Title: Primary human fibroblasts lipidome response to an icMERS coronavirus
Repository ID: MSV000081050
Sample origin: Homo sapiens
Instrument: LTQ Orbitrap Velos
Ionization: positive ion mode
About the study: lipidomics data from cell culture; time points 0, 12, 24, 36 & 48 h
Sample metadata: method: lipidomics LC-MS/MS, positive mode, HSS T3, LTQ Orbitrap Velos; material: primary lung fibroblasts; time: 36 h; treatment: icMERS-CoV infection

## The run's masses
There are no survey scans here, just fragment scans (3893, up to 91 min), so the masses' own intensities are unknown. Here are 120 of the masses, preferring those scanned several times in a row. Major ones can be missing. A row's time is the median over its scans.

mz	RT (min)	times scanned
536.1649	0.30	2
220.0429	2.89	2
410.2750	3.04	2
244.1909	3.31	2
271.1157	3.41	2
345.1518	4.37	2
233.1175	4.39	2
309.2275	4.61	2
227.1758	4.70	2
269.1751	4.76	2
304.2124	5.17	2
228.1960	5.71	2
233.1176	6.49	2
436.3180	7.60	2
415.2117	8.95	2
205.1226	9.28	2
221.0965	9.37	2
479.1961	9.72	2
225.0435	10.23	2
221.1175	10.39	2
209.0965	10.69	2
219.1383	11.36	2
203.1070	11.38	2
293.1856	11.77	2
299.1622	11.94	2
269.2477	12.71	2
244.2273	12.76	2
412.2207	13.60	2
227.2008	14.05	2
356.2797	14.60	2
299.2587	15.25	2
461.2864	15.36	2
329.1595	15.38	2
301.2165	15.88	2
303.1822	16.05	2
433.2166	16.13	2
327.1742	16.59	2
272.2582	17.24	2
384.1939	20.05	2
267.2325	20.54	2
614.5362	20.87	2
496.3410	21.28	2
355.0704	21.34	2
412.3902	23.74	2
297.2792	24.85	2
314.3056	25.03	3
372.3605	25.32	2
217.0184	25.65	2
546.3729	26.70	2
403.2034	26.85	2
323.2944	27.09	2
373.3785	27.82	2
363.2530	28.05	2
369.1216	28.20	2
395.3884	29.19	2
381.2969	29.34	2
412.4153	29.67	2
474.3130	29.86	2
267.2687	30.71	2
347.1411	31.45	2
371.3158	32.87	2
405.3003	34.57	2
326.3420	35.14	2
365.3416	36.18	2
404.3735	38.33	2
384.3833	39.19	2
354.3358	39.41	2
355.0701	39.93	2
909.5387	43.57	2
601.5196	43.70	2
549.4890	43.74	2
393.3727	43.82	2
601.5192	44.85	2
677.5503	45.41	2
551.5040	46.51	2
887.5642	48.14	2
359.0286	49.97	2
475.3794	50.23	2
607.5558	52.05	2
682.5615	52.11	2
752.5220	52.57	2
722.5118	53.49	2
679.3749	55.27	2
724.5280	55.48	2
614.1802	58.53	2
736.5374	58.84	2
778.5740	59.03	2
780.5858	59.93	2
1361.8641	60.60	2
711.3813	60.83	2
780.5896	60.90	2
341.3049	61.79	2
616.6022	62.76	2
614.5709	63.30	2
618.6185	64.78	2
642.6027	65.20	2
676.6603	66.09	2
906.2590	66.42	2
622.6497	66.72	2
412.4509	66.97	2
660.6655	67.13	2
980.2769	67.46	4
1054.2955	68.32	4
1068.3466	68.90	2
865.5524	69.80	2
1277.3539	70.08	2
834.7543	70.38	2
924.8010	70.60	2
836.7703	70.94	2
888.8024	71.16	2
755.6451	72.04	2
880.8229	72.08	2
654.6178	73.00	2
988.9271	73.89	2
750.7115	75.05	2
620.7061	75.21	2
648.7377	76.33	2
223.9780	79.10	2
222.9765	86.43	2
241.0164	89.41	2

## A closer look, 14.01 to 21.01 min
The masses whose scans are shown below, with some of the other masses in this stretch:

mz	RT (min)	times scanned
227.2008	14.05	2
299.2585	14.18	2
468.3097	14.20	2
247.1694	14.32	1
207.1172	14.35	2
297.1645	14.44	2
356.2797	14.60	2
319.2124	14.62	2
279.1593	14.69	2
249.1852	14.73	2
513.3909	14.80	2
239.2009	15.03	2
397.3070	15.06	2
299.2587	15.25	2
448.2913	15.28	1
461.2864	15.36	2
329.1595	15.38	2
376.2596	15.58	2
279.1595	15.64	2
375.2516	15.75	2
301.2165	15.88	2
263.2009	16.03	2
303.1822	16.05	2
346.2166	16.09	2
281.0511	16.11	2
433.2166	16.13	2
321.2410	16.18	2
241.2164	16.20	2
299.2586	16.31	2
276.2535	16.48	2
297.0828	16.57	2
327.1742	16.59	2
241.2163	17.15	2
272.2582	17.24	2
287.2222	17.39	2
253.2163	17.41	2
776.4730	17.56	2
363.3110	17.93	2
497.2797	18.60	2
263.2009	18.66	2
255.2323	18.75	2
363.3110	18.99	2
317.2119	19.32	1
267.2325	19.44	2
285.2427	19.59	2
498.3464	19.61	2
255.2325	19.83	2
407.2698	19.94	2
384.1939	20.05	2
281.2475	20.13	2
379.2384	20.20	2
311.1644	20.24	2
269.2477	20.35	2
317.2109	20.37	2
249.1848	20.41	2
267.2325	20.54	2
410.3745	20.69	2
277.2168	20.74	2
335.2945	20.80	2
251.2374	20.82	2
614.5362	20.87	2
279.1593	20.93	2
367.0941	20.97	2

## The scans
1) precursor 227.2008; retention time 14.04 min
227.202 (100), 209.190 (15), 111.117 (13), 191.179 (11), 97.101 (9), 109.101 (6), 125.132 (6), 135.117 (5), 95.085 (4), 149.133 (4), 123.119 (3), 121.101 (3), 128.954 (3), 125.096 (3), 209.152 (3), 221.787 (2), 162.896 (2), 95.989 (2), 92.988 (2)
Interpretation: Formula candidates: C14H27O2+, score 0.94. Under C14H27O2+: assigned ions: 209.190 C14H25O+, 191.179 C14H23+, 149.133 C11H17+, 125.132 C9H17+, 125.096 C8H13O+, 121.101 C9H13+, 111.117 C8H15+, 109.101 C8H13+, 97.101 C7H13+, 95.085 C7H11+. Neutral losses: H2O to 209.190, 2 H2O to 191.179.

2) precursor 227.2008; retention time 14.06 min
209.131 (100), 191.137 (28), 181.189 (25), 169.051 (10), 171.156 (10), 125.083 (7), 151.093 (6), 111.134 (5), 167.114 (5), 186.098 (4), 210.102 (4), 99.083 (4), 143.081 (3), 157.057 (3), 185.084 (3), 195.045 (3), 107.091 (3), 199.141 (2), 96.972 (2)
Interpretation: The ion is C14H27O2+. A better scan would help confirm this. Much of the strong signal is not assigned to this ion.

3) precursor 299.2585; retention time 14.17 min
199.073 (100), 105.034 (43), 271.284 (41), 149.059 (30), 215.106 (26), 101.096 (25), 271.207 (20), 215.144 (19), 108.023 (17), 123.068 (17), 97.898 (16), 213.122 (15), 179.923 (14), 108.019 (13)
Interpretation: Tentative composition C18H35O3+. A better scan would help confirm this.

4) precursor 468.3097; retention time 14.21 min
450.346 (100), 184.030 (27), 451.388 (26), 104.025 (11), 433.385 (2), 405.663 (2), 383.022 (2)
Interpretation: The ion is C22H47NO7P+. A better scan would help confirm this. Much of the strong signal is not assigned to this ion.

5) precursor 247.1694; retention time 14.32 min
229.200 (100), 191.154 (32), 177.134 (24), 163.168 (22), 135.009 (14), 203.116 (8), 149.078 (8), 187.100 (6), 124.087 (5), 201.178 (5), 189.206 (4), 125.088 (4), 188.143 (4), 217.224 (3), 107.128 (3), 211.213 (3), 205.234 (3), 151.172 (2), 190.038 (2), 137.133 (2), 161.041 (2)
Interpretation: The ion is C16H23O2+. A better scan would help confirm this. Much of the strong signal is not assigned to this ion.

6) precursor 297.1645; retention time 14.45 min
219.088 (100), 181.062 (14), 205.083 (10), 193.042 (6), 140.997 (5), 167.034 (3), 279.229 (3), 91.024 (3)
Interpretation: The ion is C23H21+. A better scan would help confirm this. Much of the strong signal is not assigned to this ion.

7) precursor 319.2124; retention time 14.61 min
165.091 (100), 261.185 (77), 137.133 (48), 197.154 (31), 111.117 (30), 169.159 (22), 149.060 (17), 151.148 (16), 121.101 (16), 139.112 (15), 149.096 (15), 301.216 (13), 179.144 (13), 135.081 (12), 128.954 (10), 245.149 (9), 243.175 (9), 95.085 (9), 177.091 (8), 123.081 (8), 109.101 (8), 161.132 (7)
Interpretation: Formula candidates: C17H27N4O2+, score 0.24. By mass alone: 169.159 C11H21O+, 161.132 C12H17+, 151.148 C11H19+, 139.112 C9H15O+, 137.133 C10H17+, 121.101 C9H13+, 111.117 C8H15+, 109.101 C8H13+, 95.085 C7H11+.

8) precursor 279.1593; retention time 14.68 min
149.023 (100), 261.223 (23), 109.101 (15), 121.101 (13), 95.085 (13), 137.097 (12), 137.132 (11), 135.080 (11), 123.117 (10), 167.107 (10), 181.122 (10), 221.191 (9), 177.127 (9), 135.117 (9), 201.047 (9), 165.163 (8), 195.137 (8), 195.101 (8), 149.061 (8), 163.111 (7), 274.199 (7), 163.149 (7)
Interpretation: Ion C16H23O4+, likely [M+H]+ of C16H22O4; structure open. Likely class: Benzene and substituted derivatives.
Peak formulas, by exact mass: m/z 95.085 C7H11+; m/z 109.101 C8H13+; m/z 121.101 C9H13+; m/z 123.117 C9H15+; m/z 135.080 C9H11O+; m/z 135.117 C10H15+; m/z 137.097 C9H13O+; m/z 137.132 C10H17+; m/z 149.023 C8H5O3+; m/z 163.149 C12H19+; m/z 165.163 C12H21+; m/z 167.107 C10H15O2+; m/z 177.127 C12H17O+; m/z 181.122 C11H17O2+ (C5H6O2 lost); m/z 195.101 C11H15O3+ (C5H8O lost); m/z 195.137 C12H19O2+ (C4H4O2 lost)
Possible structures for C16H22O4 [M+H]+ (probability): Dibutyl phthalate, CCCCOC(=O)c1ccccc1C(=O)OCCCC (0.27); Diisobutyl phthalate, CC(C)COC(=O)c1ccccc1C(=O)OCC(C)C (0.09); Octyl hydrogen phthalate, CCCCCCCCOC(=O)c1ccccc1C(=O)O (0.06); MEHP, CCCCC(CC)COC(=O)c1ccccc1C(=O)O (0.05); di-sec-butyl phthalate, CCC(C)OC(=O)c1ccccc1C(=O)OC(C)CC (0.04); something else (0.49)

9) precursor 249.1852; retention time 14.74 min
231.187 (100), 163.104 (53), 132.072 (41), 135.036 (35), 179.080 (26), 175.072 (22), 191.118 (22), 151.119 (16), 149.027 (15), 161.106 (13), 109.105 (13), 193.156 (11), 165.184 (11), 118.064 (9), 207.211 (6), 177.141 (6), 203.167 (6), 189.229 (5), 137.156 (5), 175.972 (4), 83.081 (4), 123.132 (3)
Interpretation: The ion is C16H25O2+. A better scan would help confirm this. Much of the strong signal is not assigned to this ion.

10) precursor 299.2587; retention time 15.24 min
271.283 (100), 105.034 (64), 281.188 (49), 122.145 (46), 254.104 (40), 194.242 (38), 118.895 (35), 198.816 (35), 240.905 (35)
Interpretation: Tentative composition C18H35O3+. A better scan would help confirm this.

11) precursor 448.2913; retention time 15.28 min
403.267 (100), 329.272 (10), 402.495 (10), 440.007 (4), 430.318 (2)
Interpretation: Formula candidates: C22H42NO8+, score 0.31.

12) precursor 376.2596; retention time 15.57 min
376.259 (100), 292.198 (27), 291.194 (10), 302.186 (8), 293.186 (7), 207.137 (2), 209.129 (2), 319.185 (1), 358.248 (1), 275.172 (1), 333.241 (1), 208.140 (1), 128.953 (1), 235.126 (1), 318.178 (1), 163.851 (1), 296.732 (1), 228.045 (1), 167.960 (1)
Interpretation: Tentative composition C21H34N3O3+.

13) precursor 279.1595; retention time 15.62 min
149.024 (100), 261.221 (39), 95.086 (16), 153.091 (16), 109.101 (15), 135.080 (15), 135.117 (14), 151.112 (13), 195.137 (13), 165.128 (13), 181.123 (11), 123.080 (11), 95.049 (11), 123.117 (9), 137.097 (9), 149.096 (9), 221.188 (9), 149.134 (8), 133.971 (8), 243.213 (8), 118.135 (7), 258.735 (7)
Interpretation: Ion C16H23O4+, likely [M+H]+ of C16H22O4; structure open. Likely class: Benzene and substituted derivatives.
Peak formulas, by exact mass: m/z 95.049 C6H7O+; m/z 95.086 C7H11+; m/z 109.101 C8H13+; m/z 123.080 C8H11O+; m/z 123.117 C9H15+; m/z 135.080 C9H11O+; m/z 135.117 C10H15+; m/z 137.097 C9H13O+; m/z 149.024 C8H5O3+; m/z 149.096 C10H13O+; m/z 151.112 C10H15O+; m/z 153.091 C9H13O2+; m/z 165.128 C11H17O+; m/z 181.123 C11H17O2+ (C5H6O2 lost)

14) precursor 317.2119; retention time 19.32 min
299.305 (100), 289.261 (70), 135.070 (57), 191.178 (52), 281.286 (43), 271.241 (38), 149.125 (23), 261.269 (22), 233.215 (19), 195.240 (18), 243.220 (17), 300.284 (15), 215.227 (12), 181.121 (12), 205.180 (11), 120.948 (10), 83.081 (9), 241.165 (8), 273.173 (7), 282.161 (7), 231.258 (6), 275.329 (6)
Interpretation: Tentative composition C20H29O3+. A better scan would help confirm this. Much of the strong signal is not assigned to this ion.

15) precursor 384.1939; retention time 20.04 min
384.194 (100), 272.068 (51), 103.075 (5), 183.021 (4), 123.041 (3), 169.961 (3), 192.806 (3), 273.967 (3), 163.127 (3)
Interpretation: Tentatively Octocrylene, CCCCC(CC)COC(=O)C(C#N)=C(c1ccccc1)c1ccccc1 (C24H27NO2, [M+Na]+).
Peak formulas, by exact mass: m/z 103.075 C5H11O2+; m/z 123.041 C5H8NaO2+; m/z 272.068 C16H11NNaO2+; m/z 384.194 precursor
Possible structures for C24H27NO2 [M+Na]+ (probability): Octocrylene, CCCCC(CC)COC(=O)C(C#N)=C(c1ccccc1)c1ccccc1 (0.66); something else (0.34)

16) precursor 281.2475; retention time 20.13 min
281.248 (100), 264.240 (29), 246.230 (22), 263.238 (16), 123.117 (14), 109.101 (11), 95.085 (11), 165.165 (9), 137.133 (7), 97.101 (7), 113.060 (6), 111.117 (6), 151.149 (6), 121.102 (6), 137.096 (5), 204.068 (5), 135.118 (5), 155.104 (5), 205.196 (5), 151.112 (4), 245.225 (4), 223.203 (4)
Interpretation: The ion is C18H33O2+.
Peak formulas, by exact mass: m/z 95.085 C7H11+; m/z 97.101 C7H13+; m/z 109.101 C8H13+; m/z 111.117 C8H15+; m/z 113.060 C6H9O2+; m/z 121.102 C9H13+; m/z 123.117 C9H15+; m/z 135.118 C10H15+; m/z 137.096 C9H13O+; m/z 137.133 C10H17+; m/z 151.112 C10H15O+; m/z 151.149 C11H19+; m/z 205.196 C15H25+ (C3H8O2 lost); m/z 263.238 C18H31O+ (H2O lost); m/z 281.248 precursor

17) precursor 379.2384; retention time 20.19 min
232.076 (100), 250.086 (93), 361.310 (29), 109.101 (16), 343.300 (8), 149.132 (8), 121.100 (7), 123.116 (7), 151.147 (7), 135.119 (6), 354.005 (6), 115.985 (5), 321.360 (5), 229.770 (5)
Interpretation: The ion is C24H31N2O2+. A better scan would help confirm this.

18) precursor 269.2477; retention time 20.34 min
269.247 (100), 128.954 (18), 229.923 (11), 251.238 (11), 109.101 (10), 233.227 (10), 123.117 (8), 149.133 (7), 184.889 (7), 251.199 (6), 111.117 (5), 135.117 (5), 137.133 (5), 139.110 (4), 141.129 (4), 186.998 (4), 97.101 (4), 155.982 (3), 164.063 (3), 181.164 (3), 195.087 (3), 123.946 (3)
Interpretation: Ion C17H33O2+, likely [M+H]+ of C17H32O2; structure open.

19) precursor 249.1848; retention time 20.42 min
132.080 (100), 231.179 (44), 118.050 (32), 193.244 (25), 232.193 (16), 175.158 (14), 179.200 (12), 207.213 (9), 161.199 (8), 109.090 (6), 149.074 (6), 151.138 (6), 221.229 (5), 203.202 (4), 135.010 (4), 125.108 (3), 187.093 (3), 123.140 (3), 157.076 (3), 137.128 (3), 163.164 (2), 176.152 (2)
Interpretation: The ion is C16H25O2+. A better scan would help confirm this. Much of the strong signal is not assigned to this ion.

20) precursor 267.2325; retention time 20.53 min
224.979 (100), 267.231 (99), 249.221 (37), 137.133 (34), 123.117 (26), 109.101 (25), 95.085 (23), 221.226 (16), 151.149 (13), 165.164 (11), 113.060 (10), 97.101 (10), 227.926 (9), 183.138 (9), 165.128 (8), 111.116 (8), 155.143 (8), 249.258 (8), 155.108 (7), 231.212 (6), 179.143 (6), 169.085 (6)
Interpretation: The ion is C17H31O2+.
Peak formulas, by exact mass: m/z 95.085 C7H11+; m/z 97.101 C7H13+; m/z 109.101 C8H13+; m/z 111.116 C8H15+; m/z 113.060 C6H9O2+; m/z 123.117 C9H15+; m/z 137.133 C10H17+; m/z 151.149 C11H19+; m/z 155.143 C10H19O+; m/z 165.128 C11H17O+; m/z 165.164 C12H21+; m/z 179.143 C12H19O+ (C5H12O lost); m/z 183.138 C11H19O2+ (C6H12 lost); m/z 221.226 C16H29+ (CH2O2 lost); m/z 231.212 C17H27+ (2 H2O lost); m/z 249.221 C17H29O+ (H2O lost); m/z 267.231 precursor
Possible structures for C17H30O2 [M+H]+ (probability): 4-dodecyl-2-methyl-2H-furan-5-one, CCCCCCCCCCCCC1=CC(C)OC1=O (0.21); Capensifuranone, CCCC(C)CC(C)CC(C)C1OC(=O)C(C)=C1C (0.07); 2-heptyl-4-hexyl-2H-furan-5-one, CCCCCCCC1C=C(CCCCCC)C(=O)O1 (0.06); something else (0.66)

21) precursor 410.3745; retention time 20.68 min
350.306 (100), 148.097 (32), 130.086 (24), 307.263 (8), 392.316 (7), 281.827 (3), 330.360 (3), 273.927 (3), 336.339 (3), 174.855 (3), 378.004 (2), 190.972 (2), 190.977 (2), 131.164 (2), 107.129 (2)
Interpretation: By mass alone: 148.097 C6H14NO3+, 130.086 C6H12NO2+.

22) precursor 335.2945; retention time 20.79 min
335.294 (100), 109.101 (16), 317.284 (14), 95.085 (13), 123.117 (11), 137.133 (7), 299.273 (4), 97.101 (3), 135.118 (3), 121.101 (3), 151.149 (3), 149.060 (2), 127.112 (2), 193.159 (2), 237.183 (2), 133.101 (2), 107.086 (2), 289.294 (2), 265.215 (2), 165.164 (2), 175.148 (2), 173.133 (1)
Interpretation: Ion C22H39O2+, likely [M+H]+ of C22H38O2; structure open. Likely class: Fatty Acyls.
Peak formulas, by exact mass: m/z 95.085 C7H11+; m/z 97.101 C7H13+; m/z 107.086 C8H11+; m/z 109.101 C8H13+; m/z 121.101 C9H13+; m/z 123.117 C9H15+; m/z 127.112 C8H15O+; m/z 133.101 C10H13+; m/z 135.118 C10H15+; m/z 137.133 C10H17+; m/z 151.149 C11H19+; m/z 165.164 C12H21+; m/z 173.133 C13H17+; m/z 175.148 C13H19+; m/z 193.159 C13H21O+; m/z 265.215 C17H29O2+ (C5H10 lost); m/z 299.273 C22H35+ (2 H2O lost); m/z 317.284 C22H37O+ (H2O lost); m/z 335.294 precursor

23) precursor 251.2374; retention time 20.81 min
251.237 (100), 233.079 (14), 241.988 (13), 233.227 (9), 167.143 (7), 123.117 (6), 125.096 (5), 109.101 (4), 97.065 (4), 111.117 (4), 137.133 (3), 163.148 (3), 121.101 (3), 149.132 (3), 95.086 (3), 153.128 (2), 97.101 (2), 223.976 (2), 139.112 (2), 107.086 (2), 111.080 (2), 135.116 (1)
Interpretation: The ion is C17H31O+.
Peak formulas, by exact mass: m/z 95.086 C7H11+; m/z 97.065 C6H9O+; m/z 97.101 C7H13+; m/z 107.086 C8H11+; m/z 109.101 C8H13+; m/z 111.080 C7H11O+; m/z 111.117 C8H15+; m/z 121.101 C9H13+; m/z 123.117 C9H15+; m/z 125.096 C8H13O+; m/z 135.116 C10H15+; m/z 137.133 C10H17+; m/z 139.112 C9H15O+; m/z 149.132 C11H17+; m/z 153.128 C10H17O+ (C7H14 lost); m/z 163.148 C12H19+ (C5H12O lost); m/z 167.143 C11H19O+ (C6H12 lost); m/z 233.227 C17H29+ (H2O lost); m/z 251.237 precursor

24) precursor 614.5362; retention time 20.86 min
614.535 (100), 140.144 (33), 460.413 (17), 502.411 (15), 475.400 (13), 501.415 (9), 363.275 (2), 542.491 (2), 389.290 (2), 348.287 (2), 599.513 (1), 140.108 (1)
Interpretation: Tentative composition C36H72NO6+. A better scan would help confirm this.
Peak formulas, by exact mass: m/z 363.275 C19H39O6+; m/z 389.290 C21H41O6+; m/z 475.400 C27H55O6+; m/z 501.415 C29H57O6+; m/z 502.411 C28H56NO6+; m/z 614.535 precursor

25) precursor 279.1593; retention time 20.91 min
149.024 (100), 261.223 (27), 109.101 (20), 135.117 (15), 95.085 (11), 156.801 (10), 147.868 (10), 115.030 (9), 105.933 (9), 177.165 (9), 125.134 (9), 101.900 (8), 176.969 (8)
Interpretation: Ion C16H23O4+, likely [M+H]+ of C16H22O4; structure open. Likely class: Benzene and substituted derivatives. A better scan would help confirm this.
Peak formulas, by exact mass: m/z 95.085 C7H11+; m/z 109.101 C8H13+; m/z 135.117 C10H15+; m/z 149.024 C8H5O3+; m/z 177.165 C13H21+

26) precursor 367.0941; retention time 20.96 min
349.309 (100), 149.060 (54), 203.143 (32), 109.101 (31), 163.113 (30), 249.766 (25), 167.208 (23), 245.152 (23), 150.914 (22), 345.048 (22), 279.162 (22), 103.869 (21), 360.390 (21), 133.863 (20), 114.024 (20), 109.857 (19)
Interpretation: By mass alone: 163.113 C11H15O+, 109.101 C8H13+.

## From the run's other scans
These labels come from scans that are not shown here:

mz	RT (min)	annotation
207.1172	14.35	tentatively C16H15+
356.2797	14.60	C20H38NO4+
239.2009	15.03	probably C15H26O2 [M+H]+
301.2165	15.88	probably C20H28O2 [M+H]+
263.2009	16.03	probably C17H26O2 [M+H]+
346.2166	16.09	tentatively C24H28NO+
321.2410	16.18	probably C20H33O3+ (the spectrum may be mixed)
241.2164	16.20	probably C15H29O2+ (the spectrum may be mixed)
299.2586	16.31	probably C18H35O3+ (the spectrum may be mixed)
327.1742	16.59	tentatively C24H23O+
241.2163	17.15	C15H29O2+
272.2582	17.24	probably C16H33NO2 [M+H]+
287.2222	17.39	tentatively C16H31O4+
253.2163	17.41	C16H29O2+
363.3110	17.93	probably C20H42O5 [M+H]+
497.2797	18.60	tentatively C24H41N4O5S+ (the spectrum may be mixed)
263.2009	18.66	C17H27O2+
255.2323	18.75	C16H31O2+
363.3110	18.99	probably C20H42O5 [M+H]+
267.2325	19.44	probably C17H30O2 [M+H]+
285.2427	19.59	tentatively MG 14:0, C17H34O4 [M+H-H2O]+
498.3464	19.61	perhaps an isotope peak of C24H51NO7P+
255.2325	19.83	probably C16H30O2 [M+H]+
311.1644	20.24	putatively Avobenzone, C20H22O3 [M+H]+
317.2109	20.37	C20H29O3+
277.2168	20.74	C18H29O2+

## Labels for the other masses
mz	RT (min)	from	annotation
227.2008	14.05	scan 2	probably C14H27O2+ (the spectrum may be mixed)
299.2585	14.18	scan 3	tentatively C18H35O3+
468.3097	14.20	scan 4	probably C22H47NO7P+ (the spectrum may be mixed)
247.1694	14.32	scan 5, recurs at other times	probably C16H23O2+ (the spectrum may be mixed) (perhaps background, or a peak's tail)
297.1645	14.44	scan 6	probably C23H21+ (the spectrum may be mixed)
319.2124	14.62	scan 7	unknown
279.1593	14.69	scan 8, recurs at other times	probably C16H22O4 [M+H]+ (perhaps background, or a peak's tail)
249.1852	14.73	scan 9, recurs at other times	probably C16H25O2+ (the spectrum may be mixed) (perhaps background, or a peak's tail)
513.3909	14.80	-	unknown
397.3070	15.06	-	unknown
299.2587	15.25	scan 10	tentatively C18H35O3+
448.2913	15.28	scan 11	unknown
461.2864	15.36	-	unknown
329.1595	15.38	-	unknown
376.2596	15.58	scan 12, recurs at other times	tentatively C21H34N3O3+ (perhaps background, or a peak's tail)
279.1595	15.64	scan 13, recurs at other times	probably C16H22O4 [M+H]+ (perhaps background, or a peak's tail)
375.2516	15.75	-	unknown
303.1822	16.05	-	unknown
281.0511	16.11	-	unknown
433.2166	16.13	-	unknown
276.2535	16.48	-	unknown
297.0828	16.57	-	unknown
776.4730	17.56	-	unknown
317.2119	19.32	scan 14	tentatively C20H29O3+ (the spectrum may be mixed)
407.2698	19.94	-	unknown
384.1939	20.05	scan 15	tentatively Octocrylene, C24H27NO2 [M+Na]+, usually a lab contaminant
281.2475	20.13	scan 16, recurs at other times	C18H33O2+ (perhaps background, or a peak's tail)
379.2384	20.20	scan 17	probably C24H31N2O2+
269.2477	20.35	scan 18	probably C17H32O2 [M+H]+
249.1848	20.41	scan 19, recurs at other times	probably C16H25O2+ (the spectrum may be mixed) (perhaps background, or a peak's tail)
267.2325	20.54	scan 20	C17H31O2+
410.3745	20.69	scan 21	unknown
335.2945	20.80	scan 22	probably C22H38O2 [M+H]+
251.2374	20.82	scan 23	C17H31O+
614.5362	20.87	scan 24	tentatively C36H72NO6+
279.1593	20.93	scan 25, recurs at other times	probably C16H22O4 [M+H]+ (perhaps background, or a peak's tail)
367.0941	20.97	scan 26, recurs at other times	unknown (perhaps background, or a peak's tail)